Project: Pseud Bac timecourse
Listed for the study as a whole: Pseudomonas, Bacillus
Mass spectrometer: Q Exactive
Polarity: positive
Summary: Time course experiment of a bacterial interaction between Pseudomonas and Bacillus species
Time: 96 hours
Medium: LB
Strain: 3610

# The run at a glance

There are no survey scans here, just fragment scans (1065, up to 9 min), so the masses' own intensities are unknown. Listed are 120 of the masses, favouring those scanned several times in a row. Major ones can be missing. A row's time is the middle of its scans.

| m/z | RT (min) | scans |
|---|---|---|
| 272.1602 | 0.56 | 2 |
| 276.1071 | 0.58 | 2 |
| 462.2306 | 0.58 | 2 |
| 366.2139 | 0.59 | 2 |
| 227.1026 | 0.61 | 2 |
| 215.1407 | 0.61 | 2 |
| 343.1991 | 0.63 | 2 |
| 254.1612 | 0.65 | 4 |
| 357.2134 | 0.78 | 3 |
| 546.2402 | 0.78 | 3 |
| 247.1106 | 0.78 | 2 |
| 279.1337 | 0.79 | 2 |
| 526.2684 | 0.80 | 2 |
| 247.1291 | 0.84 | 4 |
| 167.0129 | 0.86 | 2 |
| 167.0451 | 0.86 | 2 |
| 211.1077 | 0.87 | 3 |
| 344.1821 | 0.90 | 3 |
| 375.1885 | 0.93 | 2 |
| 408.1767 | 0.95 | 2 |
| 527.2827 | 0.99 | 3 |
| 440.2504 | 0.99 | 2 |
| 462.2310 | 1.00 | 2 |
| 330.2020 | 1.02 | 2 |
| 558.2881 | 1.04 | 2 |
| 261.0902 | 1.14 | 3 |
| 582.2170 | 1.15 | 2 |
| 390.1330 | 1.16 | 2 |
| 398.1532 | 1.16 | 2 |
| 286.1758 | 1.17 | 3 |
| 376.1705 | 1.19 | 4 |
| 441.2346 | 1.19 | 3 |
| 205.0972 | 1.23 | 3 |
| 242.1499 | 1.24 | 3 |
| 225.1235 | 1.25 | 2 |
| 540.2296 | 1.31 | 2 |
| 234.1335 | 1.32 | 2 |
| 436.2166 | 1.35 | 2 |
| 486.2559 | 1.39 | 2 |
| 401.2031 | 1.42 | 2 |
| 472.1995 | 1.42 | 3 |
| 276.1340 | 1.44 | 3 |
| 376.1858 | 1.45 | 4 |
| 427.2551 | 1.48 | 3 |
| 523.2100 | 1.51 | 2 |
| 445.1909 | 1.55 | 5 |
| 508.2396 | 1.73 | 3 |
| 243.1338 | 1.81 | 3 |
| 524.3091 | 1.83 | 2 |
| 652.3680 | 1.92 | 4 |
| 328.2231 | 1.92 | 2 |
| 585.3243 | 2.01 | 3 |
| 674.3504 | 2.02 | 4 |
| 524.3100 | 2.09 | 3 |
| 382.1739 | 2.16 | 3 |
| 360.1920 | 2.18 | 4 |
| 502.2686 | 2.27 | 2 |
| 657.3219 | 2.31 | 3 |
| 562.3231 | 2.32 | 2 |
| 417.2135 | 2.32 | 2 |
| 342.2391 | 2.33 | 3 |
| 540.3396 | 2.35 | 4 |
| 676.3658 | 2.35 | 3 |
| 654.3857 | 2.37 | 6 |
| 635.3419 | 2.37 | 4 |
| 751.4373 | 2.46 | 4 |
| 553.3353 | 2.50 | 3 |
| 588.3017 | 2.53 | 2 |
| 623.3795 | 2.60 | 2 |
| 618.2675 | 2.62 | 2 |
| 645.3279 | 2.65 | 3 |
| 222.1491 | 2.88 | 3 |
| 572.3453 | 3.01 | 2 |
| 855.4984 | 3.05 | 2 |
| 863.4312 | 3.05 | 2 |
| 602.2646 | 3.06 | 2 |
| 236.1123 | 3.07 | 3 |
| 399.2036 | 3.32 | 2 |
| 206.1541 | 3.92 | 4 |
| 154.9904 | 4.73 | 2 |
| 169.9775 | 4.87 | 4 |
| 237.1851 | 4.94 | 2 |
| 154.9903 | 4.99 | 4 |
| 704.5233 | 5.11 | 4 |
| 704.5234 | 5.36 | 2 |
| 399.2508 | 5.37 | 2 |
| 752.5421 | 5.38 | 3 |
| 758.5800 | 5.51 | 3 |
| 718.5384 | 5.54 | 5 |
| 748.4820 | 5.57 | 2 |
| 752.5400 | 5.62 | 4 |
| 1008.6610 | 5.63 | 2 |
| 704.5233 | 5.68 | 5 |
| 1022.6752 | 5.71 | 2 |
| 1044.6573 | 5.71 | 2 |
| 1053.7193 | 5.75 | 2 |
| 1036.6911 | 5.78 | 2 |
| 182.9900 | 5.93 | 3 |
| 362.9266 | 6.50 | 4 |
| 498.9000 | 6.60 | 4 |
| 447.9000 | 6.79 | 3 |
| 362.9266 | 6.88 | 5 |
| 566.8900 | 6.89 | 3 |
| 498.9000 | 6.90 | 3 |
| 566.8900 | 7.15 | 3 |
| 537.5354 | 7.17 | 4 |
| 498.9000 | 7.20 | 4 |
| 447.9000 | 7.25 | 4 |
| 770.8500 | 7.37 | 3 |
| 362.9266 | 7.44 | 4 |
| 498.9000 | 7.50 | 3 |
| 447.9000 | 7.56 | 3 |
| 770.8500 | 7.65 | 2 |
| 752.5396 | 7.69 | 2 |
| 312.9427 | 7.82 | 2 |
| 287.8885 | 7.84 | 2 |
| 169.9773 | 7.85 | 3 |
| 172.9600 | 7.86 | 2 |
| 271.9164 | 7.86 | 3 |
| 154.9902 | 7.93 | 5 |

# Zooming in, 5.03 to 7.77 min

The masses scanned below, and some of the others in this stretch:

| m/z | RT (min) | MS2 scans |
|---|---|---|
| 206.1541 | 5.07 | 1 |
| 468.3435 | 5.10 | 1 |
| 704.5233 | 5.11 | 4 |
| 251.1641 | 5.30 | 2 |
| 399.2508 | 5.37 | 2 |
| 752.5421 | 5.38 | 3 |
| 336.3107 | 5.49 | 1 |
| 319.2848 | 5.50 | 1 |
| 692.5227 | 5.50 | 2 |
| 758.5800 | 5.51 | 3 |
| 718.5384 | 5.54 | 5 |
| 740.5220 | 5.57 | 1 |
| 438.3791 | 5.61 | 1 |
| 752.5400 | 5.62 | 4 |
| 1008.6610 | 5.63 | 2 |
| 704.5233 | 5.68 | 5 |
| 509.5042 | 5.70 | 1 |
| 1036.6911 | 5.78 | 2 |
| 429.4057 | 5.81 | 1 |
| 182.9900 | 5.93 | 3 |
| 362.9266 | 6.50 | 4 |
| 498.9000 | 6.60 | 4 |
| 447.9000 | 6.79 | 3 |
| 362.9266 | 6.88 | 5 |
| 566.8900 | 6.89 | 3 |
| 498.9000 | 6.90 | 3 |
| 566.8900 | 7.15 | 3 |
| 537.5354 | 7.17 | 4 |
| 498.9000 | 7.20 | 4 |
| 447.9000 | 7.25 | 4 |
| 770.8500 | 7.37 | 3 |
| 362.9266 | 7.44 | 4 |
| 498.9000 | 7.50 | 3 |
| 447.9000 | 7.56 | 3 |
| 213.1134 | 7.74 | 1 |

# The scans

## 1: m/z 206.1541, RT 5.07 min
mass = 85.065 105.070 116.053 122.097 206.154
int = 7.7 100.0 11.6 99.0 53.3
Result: Likely formula C13H19NO ([M+H]+, ion C13H20NO+).
Chance of each structure for C13H19NO [M+H]+:
N-(2-phenylethyl)pentanamide, CCCCC(=O)NCCc1ccccc1 19%
3-methyl-n-(2-phenylethyl)butanamide, CC(C)CC(=O)NCCc1ccccc1 19%
2-Methylbutyric acid 2-phenylethylamide, CCC(C)C(=O)NCCc1ccccc1 3%
not listed 59%
Fragment ions:
85.065 = C5H9O+
105.070 = C8H9+
122.097 = C8H12N+ (C5H8O lost)
206.154 = C13H20NO+ precursor

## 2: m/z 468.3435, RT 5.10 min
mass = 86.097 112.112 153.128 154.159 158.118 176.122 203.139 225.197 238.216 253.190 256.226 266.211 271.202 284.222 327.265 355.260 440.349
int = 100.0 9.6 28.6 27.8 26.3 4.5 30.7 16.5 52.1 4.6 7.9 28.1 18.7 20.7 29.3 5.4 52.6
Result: The ion is C25H46N3O5+.
Fragment ions:
86.097 = C5H12N+
112.112 = C7H14N+
153.128 = C10H17O+
154.159 = C10H20N+
158.118 = C8H16NO2+
203.139 = C9H19N2O3+
225.197 = C13H25N2O+
238.216 = C15H28NO+
266.211 = C16H28NO2+
271.202 = C14H27N2O3+
284.222 = C16H30NO3+
327.265 = C18H35N2O3+
355.260 = C19H35N2O4+
440.349 = C24H46N3O4+ (CO lost)

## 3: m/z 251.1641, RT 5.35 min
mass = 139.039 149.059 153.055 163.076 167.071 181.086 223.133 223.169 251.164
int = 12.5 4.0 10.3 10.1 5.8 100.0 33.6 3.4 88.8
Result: The ion is C15H23O3+.
Fragment ions:
139.039 = C7H7O3+
153.055 = C8H9O3+ (C7H14 lost)
163.076 = C10H11O2+ (C5H12O lost)
167.071 = C9H11O3+ (C6H12 lost)
181.086 = C10H13O3+ (C5H10 lost)
223.133 = C13H19O3+ (C2H4 lost)
251.164 = C15H23O3+ precursor

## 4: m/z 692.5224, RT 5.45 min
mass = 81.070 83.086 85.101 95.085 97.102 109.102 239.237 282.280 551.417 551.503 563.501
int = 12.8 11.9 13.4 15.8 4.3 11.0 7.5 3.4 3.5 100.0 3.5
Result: phosphatidylethanolamine; PE 32:0; C37H74NO8P; [M+H]+.
Fragment ions:
81.070 = C6H9+
83.086 = C6H11+
85.101 = C6H13+
95.085 = C7H11+
97.102 = C7H13+
109.102 = C8H13+
239.237 = C16H31O+
551.503 = C35H67O4+

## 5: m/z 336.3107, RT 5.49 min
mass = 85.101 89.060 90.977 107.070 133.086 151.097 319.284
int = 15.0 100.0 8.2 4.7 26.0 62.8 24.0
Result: Likely Triethylene Glycol Monododecyl Ether, CCCCCCCCCCCCOCCOCCOCCO or a close isomer (C18H38O4, [M+NH4]+).
Fragment ions:
85.101 = C6H13+
107.070 = C4H11O3+
151.097 = C6H15O4+
319.284 = C18H39O4+ (NH3 lost)

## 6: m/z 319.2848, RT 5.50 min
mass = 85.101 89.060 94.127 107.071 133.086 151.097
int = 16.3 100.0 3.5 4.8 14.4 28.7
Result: Appears at about the same time as scan 5, and together they fit one molecule, C18H38O4, as [M+NH4]+ there and [M+H]+ here. Level 3: C18H38O4 | [M+H]+ | Triethylene Glycol Monododecyl Ether or isomer | CCCCCCCCCCCCOCCOCCOCCO The spectrum does not place double bonds or branches.
Fragment ions:
85.101 = C6H13+
107.071 = C4H11O3+
151.097 = C6H15O4+

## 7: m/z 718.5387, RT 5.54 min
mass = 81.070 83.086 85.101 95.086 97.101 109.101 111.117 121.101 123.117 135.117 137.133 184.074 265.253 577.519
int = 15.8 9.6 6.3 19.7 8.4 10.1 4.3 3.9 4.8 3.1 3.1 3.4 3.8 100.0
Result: Fragments are those of a phosphatidylethanolamine. Mass fits PE 34:1, C39H76NO8P, as [M+H]+.
Fragment ions:
81.070 = C6H9+
83.086 = C6H11+
85.101 = C6H13+
95.086 = C7H11+
97.101 = C7H13+
109.101 = C8H13+
111.117 = C8H15+
123.117 = C9H15+
577.519 = C37H69O4+

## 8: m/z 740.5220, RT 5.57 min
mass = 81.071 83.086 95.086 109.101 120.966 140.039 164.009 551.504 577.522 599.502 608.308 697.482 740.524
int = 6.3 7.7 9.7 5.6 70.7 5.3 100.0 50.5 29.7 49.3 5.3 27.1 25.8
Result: Comes out with scan 7, and together they fit one molecule, C39H76NO8P, as [M+H]+ there and [M+Na]+ here. The ion is then C39H76NNaO8P+.
Fragment ions:
81.071 = C6H9+
83.086 = C6H11+
95.086 = C7H11+
109.101 = C8H13+
164.009 = C2H8NNaO4P+
551.504 = C35H67O4+
599.502 = C37H68NaO4+
740.524 = C39H76NNaO8P+ precursor

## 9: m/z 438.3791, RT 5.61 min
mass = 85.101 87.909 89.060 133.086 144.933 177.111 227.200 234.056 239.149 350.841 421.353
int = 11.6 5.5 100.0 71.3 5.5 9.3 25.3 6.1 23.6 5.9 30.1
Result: Likely formula C23H48O6 ([M+NH4]+, ion C23H52NO6+).
Chance of each structure for C23H48O6 [M+NH4]+:
2-[2-[2-[2-(2-tridecoxyethoxy)ethoxy]ethoxy]ethoxy]ethanol, CCCCCCCCCCCCCOCCOCCOCCOCCOCCO 45%
not listed 55%
Fragment ions:
85.101 = C6H13+
227.200 = C14H27O2+
239.149 = C10H23O6+
421.353 = C23H49O6+ (NH3 lost)

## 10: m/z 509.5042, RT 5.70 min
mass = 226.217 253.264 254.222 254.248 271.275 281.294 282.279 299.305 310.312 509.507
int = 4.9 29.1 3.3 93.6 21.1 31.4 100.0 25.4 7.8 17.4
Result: Likely formula C32H64N2O2 ([M+H]+, ion C32H65N2O2+).
Chance of each structure for C32H64N2O2 [M+H]+:
N-[2-(tetradecanoylamino)ethyl]hexadecanamide, CCCCCCCCCCCCCCCC(=O)NCCNC(=O)CCCCCCCCCCCCC 50%
not listed 50%
Fragment ions:
226.217 = C14H28NO+
253.264 = C16H33N2+
254.248 = C16H32NO+
271.275 = C16H35N2O+
281.294 = C18H37N2+
282.279 = C18H36NO+
299.305 = C18H39N2O+
310.312 = C20H40NO+
509.507 = C32H65N2O2+ precursor

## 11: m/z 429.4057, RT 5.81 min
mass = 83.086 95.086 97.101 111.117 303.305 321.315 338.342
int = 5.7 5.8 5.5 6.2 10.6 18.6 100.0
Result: The ion is C25H53N2O3+.
Fragment ions:
83.086 = C6H11+
95.086 = C7H11+
97.101 = C7H13+
111.117 = C8H15+
303.305 = C22H39+
321.315 = C22H41O+
338.342 = C22H44NO+ (C3H9NO2 lost)

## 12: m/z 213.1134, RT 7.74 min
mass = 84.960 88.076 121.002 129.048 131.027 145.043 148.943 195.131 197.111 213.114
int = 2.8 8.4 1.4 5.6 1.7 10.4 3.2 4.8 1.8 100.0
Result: Best ion formula, uncertain: C12H13N4+. This ion alone may not settle the call.

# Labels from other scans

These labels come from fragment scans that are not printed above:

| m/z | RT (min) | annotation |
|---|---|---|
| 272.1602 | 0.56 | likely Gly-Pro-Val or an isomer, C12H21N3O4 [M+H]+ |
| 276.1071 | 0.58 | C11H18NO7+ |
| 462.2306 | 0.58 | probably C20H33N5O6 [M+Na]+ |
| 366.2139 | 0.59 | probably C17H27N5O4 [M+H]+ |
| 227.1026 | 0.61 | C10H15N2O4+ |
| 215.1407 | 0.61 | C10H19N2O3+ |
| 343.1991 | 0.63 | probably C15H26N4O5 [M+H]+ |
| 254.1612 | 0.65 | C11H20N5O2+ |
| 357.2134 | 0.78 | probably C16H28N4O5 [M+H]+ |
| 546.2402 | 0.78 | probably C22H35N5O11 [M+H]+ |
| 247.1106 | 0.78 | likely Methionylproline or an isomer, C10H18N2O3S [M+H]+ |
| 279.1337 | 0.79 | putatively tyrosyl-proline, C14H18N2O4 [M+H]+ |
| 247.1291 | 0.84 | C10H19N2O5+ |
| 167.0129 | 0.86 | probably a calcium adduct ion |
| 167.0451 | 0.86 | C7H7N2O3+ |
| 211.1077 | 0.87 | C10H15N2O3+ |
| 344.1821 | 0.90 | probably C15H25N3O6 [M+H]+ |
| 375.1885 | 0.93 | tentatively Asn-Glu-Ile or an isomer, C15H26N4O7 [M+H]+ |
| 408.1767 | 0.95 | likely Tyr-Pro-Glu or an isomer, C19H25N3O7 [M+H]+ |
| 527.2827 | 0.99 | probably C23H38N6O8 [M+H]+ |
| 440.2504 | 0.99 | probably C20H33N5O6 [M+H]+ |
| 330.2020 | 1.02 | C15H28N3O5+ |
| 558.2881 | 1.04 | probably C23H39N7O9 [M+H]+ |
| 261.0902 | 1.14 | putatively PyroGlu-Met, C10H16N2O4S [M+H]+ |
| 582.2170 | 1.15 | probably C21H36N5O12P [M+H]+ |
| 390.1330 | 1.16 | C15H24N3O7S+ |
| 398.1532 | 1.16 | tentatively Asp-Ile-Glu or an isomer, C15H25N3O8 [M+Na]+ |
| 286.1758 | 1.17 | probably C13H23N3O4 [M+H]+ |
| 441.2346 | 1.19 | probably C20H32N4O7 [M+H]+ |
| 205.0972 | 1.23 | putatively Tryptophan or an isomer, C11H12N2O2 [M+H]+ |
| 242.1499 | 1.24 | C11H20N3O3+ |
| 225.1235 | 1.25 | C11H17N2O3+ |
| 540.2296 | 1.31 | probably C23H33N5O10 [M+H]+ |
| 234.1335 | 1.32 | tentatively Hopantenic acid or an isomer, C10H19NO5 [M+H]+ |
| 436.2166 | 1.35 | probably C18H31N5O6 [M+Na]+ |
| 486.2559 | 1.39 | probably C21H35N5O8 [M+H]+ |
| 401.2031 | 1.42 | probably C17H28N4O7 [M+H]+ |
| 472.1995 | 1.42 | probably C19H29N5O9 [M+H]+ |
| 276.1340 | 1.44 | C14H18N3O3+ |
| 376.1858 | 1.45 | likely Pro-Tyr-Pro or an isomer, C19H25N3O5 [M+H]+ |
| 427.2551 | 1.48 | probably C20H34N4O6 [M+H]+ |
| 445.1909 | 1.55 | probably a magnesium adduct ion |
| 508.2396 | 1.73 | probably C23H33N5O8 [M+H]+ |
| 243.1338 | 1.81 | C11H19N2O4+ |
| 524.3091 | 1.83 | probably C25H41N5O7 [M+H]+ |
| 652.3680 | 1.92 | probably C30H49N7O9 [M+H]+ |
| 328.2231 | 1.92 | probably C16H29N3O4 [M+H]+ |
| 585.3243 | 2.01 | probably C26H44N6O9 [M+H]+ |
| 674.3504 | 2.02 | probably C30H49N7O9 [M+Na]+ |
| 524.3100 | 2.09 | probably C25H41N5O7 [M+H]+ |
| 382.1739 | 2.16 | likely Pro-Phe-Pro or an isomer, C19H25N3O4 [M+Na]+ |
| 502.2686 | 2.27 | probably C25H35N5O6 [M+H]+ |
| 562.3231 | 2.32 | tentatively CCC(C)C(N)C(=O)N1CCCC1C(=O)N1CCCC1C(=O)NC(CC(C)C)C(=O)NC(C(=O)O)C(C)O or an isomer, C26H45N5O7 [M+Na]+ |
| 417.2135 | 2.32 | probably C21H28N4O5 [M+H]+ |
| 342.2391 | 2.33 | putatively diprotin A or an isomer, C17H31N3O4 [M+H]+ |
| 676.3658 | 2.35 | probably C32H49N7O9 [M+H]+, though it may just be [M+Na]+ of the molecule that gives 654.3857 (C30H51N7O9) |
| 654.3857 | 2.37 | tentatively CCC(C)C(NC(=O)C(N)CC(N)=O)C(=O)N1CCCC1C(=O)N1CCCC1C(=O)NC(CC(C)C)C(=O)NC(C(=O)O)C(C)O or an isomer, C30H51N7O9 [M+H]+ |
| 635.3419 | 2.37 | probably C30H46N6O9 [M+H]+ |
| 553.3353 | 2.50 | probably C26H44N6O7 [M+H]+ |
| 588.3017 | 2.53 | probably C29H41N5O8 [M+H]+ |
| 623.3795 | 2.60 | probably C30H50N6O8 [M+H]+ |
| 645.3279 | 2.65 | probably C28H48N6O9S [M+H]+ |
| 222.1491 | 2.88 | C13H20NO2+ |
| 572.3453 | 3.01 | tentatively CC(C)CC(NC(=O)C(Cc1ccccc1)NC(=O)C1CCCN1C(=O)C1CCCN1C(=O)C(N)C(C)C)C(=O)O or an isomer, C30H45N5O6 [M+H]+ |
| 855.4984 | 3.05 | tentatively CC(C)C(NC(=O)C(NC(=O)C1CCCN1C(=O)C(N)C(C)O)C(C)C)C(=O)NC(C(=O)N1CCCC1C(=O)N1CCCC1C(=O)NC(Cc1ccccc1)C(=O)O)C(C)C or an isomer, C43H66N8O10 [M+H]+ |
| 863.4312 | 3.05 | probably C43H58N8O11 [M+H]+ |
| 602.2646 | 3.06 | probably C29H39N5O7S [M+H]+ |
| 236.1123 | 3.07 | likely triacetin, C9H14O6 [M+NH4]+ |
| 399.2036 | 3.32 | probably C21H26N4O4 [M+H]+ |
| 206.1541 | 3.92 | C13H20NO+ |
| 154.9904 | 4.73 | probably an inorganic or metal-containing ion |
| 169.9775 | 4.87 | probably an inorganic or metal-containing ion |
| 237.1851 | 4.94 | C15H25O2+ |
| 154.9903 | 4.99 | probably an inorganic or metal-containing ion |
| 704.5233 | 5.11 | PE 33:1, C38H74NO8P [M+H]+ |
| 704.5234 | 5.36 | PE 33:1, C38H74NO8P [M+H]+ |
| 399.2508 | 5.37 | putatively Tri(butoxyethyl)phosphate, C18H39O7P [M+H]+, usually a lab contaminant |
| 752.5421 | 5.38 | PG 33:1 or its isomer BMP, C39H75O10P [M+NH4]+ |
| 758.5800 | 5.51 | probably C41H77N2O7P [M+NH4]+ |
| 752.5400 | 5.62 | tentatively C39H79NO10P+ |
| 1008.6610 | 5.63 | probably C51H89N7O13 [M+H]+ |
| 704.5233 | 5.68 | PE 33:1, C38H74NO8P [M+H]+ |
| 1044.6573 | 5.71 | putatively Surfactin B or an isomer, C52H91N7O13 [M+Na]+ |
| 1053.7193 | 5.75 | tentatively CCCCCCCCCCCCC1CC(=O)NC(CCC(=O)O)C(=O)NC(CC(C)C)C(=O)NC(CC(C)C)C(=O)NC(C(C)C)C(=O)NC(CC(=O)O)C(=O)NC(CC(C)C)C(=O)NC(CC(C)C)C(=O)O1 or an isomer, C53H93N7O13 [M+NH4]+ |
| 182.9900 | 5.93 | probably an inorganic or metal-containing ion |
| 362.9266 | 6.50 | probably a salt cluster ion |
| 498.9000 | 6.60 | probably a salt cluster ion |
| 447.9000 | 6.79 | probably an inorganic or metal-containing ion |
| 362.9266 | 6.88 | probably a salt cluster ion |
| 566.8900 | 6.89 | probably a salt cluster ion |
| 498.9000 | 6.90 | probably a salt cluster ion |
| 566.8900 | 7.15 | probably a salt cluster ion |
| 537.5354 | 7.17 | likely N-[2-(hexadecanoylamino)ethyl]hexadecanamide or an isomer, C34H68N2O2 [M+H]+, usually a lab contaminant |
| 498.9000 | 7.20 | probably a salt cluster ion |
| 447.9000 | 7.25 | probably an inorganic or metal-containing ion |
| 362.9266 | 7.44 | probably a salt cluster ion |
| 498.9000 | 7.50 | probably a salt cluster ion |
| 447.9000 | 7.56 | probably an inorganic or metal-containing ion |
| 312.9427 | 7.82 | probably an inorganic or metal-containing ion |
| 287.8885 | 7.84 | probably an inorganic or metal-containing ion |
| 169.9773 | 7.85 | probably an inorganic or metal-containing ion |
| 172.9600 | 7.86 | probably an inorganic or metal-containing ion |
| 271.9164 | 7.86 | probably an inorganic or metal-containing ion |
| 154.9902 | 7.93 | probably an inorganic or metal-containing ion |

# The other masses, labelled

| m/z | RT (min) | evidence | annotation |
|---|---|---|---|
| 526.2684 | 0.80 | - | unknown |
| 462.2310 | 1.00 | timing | probably [M+Na]+ of the molecule that gives 440.2504 (C20H33N5O6) |
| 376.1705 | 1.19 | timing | probably [M+H]+ of the molecule that gives 398.1532 (tentatively Asp-Ile-Glu or an isomer) |
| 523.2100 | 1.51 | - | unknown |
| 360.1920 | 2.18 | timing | probably [M+H]+ of the molecule that gives 382.1739 (likely Pro-Phe-Pro or an isomer) |
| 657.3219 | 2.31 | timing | probably [M+Na]+ of the molecule that gives 635.3419 (C30H46N6O9) |
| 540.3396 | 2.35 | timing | probably [M+H]+ of the molecule that gives 562.3231 (C26H45N5O7) |
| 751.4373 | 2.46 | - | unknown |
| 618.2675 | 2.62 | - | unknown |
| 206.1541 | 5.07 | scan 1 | probably C13H19NO [M+H]+ |
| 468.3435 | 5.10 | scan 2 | C25H46N3O5+ |
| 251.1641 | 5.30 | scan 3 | C15H23O3+ |
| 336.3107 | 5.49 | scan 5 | likely Triethylene Glycol Monododecyl Ether or an isomer, C18H38O4 [M+NH4]+, usually a lab contaminant |
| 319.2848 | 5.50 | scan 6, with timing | probably [M+H]+ of the molecule that gives 336.3107 (likely Triethylene Glycol Monododecyl Ether or an isomer), usually a lab contaminant |
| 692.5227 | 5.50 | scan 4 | PE 32:0, C37H74NO8P [M+H]+ |
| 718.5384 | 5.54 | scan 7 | PE 34:1, C39H76NO8P [M+H]+ |
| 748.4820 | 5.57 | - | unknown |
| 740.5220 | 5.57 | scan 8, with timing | probably [M+Na]+ of the molecule that gives 718.5384 (PE 34:1) |
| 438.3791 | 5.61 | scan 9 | probably C23H48O6 [M+NH4]+ |
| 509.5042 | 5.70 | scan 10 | probably C32H64N2O2 [M+H]+ |
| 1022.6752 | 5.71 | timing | probably [M+H]+ of the molecule that gives 1044.6573 (putatively Surfactin B or an isomer) |
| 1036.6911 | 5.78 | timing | probably [M+H]+ of the molecule that gives 1053.7193 (C53H93N7O13) |
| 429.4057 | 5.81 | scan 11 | C25H53N2O3+ |
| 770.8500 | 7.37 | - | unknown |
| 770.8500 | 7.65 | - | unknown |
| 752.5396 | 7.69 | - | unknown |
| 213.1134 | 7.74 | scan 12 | tentatively C12H13N4+ |

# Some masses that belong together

- At 0.99 min, 2 masses probably come from one molecule, C20H33N5O6: 440.2504 [M+H]+ and 462.2310 [M+Na]+.
- At 1.16 min, 2 masses probably come from one molecule, tentatively Asp-Ile-Glu or an isomer (C15H25N3O8): 398.1532 [M+Na]+ and 376.1705 [M+H]+.
- At 2.16 min, 2 masses probably come from one molecule, likely Pro-Phe-Pro or an isomer (C19H25N3O4): 382.1739 [M+Na]+ and 360.1920 [M+H]+.
- At 2.32 min, 2 masses probably come from one molecule, tentatively CCC(C)C(N)C(=O)N1CCCC1C(=O)N1CCCC1C(=O)NC(CC(C)C)C(=O)NC(C(=O)O)C(C)O or an isomer (C26H45N5O7): 562.3231 [M+Na]+ and 540.3396 [M+H]+.
- At 2.37 min, 2 masses probably come from one molecule, C30H46N6O9: 635.3419 [M+H]+ and 657.3219 [M+Na]+.
- At 5.49 min, 2 masses probably come from one molecule, likely Triethylene Glycol Monododecyl Ether or an isomer (C18H38O4), usually a lab contaminant: 336.3107 [M+NH4]+ and 319.2848 [M+H]+.
- At 5.54 min, 2 masses probably come from one molecule, PE 34:1 (C39H76NO8P): 718.5384 [M+H]+ and 740.5220 [M+Na]+.
- At 5.71 min, 2 masses probably come from one molecule, putatively Surfactin B or an isomer (C52H91N7O13): 1044.6573 [M+Na]+ and 1022.6752 [M+H]+.
- At 5.75 min, 2 masses probably come from one molecule, tentatively CCCCCCCCCCCCC1CC(=O)NC(CCC(=O)O)C(=O)NC(CC(C)C)C(=O)NC(CC(C)C)C(=O)NC(C(C)C)C(=O)NC(CC(=O)O)C(=O)NC(CC(C)C)C(=O)NC(CC(C)C)C(=O)O1 or an isomer (C53H93N7O13): 1053.7193 [M+NH4]+ and 1036.6911 [M+H]+.